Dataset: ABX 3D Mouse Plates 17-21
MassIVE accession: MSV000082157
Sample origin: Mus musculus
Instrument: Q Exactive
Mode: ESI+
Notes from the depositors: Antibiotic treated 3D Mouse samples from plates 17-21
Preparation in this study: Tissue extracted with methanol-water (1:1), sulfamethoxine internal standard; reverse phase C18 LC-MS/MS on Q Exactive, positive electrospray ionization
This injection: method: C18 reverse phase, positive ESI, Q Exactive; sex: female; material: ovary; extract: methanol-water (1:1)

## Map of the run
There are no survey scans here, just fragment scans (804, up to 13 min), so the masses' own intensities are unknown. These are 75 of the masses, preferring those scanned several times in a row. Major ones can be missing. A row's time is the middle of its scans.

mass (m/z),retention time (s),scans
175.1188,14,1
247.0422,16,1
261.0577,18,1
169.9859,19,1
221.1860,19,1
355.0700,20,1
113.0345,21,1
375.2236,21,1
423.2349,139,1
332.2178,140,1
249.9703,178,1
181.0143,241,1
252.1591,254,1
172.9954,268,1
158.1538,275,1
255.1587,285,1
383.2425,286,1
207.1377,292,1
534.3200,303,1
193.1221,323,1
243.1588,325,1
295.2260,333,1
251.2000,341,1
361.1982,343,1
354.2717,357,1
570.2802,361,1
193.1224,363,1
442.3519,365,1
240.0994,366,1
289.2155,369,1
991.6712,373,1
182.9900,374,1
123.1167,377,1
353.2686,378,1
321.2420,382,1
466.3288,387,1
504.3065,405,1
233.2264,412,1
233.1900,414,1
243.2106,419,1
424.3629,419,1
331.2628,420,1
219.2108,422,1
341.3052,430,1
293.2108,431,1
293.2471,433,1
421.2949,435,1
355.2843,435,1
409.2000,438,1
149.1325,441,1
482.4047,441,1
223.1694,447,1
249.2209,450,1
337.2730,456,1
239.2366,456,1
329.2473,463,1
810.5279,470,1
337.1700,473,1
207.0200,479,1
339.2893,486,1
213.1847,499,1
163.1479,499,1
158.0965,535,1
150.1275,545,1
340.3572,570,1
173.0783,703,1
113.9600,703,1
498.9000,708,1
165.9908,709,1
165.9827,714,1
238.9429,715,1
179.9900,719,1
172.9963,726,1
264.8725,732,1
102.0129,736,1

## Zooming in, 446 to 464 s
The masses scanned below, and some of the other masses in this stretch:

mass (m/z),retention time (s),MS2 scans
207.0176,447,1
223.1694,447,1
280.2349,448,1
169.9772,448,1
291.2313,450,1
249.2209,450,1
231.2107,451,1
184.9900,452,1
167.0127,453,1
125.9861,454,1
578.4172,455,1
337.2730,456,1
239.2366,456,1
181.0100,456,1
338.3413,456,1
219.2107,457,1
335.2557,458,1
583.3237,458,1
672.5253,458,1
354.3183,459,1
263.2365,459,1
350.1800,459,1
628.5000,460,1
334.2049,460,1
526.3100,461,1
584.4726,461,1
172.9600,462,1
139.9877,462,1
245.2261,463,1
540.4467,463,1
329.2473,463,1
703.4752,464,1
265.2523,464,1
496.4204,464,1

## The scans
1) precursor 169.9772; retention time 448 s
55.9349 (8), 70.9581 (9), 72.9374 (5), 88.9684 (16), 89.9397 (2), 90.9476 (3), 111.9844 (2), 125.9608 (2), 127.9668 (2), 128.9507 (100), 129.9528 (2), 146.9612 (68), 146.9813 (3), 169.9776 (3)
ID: Reads as inorganic or metal-containing ion. Confidence 0.80.

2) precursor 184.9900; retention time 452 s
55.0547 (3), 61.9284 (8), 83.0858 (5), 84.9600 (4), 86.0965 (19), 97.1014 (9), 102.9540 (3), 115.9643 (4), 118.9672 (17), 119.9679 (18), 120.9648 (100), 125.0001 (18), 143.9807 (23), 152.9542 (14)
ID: Reads as inorganic or metal-containing ion. Confidence 0.80.

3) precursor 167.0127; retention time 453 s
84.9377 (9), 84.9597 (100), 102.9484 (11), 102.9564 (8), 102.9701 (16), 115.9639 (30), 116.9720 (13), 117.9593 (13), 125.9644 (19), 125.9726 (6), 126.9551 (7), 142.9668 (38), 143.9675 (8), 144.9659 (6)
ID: Reads as inorganic or metal-containing ion. Confidence 0.80.

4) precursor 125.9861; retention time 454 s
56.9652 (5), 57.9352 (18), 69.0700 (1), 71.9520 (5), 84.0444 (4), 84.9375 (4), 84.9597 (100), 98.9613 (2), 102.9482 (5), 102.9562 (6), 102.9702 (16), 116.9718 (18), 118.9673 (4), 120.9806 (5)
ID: Reads as inorganic or metal-containing ion. Confidence 0.80.

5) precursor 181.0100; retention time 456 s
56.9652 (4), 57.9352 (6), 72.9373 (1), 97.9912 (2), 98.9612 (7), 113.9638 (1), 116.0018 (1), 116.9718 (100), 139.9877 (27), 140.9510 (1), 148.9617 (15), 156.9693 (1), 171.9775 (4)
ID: Reads as inorganic or metal-containing ion. Confidence 0.80.

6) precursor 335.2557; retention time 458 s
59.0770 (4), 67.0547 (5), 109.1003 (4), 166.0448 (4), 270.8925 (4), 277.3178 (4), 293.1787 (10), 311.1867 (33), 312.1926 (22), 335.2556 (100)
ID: Ion formula C19H36NaO3+; adduct and structure open. This ion alone may not settle the call.

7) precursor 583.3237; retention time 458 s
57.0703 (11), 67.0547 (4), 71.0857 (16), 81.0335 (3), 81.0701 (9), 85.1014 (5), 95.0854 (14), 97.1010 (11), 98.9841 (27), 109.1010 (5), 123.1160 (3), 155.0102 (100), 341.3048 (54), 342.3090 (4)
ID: Assigned product ions: 341.3048 C21H41O3+, 155.0102 C3H8O5P+, 98.9841 H4O4P+. Likely the lipid LPI 18:0 (C27H53O12P, [M+H-H2O]+). Confidence 0.82.

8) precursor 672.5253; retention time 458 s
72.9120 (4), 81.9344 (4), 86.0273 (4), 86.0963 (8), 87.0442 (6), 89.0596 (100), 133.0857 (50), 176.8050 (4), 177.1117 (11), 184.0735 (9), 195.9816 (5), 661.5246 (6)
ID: Fragment formulas: 177.1117 C8H17O4+, 133.0857 C6H13O3+, 89.0596 C4H9O2+. C34H74NO11+; most likely C34H70O11 as [M+NH4]+. No structure assigned. Confidence 0.88.
Possible structures for C34H70O11 [M+NH4]+ (probability):
- CCCCCCCCCCCCCCOCCOCCOCCOCCOCCOCCOCCOCCOCCOCCO: 28%
- CCCCCCCCCCCCC(C)OCCOCCOCCOCCOCCOCCOCCOCCOCCOCCO (in silico): 5%
- other: 67%

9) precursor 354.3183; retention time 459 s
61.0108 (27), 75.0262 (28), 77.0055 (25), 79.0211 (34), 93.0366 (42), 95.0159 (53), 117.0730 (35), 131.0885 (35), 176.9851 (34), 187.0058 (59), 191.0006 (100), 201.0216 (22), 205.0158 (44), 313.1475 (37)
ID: Unknown.

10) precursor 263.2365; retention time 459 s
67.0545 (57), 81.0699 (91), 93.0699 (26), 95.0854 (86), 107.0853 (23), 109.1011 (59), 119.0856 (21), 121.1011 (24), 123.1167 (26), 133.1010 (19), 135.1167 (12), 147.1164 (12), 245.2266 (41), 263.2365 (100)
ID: Ion formula C18H31O+; adduct and structure open. Confidence 1.00.

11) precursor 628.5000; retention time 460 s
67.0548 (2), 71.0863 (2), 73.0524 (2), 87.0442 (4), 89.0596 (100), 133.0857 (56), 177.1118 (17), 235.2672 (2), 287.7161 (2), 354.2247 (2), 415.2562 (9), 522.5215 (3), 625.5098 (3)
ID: Fragments: 177.1118 C8H17O4+, 133.0857 C6H13O3+, 89.0596 C4H9O2+. [M+NH4]+ of C32H66O10; a weak lead is CCCCCCCCCCCCCCOCCOCCOCCOCCOCCOCCOCCOCCOCCO or something close to it. Confidence 0.66. Likely class: Organooxygen compounds.

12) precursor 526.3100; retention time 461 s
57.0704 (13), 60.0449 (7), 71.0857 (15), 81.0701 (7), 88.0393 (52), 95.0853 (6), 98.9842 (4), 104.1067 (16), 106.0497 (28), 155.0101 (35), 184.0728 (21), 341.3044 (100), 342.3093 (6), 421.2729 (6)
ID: Low-mass fragments fit 106.0497 C3H8NO3+, 104.1067 C5H14NO+, 88.0393 C3H6NO2+, 71.0857 C5H11+, 57.0704 C4H9+.

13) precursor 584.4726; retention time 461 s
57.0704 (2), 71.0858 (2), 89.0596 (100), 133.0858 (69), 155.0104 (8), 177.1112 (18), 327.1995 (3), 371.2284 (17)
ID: [M+NH4]+ of C30H62O9; a weak lead is CCCCCCCCCCCCCCOCCOCCOCCOCCOCCOCCOCCOCCO or something close to it. Confidence 0.60.

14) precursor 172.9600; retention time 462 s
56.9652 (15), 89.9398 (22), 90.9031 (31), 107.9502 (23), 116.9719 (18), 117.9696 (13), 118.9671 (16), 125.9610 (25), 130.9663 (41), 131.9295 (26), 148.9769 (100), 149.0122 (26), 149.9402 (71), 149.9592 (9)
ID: Reads as inorganic or metal-containing ion. Confidence 0.80.

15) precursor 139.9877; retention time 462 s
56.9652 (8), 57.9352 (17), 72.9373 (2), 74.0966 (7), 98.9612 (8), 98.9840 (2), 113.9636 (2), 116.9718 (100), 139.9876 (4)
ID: Reads as inorganic or metal-containing ion. A better scan would help confirm this. Confidence 0.78.

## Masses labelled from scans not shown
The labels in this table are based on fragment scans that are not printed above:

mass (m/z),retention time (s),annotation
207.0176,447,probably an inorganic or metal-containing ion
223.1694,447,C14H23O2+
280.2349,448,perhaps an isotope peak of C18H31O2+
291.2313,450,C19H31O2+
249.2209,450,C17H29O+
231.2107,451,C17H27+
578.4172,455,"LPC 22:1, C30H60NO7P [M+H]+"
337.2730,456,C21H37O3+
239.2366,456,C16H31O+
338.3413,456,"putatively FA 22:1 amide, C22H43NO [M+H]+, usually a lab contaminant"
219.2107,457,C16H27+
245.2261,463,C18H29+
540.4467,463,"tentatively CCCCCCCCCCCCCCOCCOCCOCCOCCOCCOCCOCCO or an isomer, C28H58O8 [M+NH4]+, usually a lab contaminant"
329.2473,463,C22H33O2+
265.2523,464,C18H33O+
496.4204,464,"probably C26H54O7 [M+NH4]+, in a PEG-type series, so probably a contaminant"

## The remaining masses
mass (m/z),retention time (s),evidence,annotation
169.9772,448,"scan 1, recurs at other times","probably an inorganic or metal-containing ion (perhaps background, or a peak's tail)"
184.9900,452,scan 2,probably an inorganic or metal-containing ion
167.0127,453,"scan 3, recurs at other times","probably an inorganic or metal-containing ion (perhaps background, or a peak's tail)"
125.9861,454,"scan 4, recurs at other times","probably an inorganic or metal-containing ion (perhaps background, or a peak's tail)"
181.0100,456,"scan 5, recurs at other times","probably an inorganic or metal-containing ion (perhaps background, or a peak's tail)"
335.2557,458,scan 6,probably C19H36NaO3+
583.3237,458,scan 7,"likely LPI 18:0, C27H53O12P [M+H-H2O]+"
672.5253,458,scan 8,"probably C34H70O11 [M+NH4]+, in a PEG-type series, so probably a contaminant"
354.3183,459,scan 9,not assigned
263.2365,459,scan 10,C18H31O+
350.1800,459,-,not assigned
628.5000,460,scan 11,"tentatively CCCCCCCCCCCCCCOCCOCCOCCOCCOCCOCCOCCOCCOCCO or an isomer, C32H66O10 [M+NH4]+, usually a lab contaminant"
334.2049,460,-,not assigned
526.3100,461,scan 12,not assigned
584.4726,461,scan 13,"tentatively CCCCCCCCCCCCCCOCCOCCOCCOCCOCCOCCOCCOCCO or an isomer, C30H62O9 [M+NH4]+, usually a lab contaminant"
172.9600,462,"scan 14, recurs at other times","probably an inorganic or metal-containing ion (perhaps background, or a peak's tail)"
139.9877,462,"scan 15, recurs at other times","probably an inorganic or metal-containing ion (perhaps background, or a peak's tail)"
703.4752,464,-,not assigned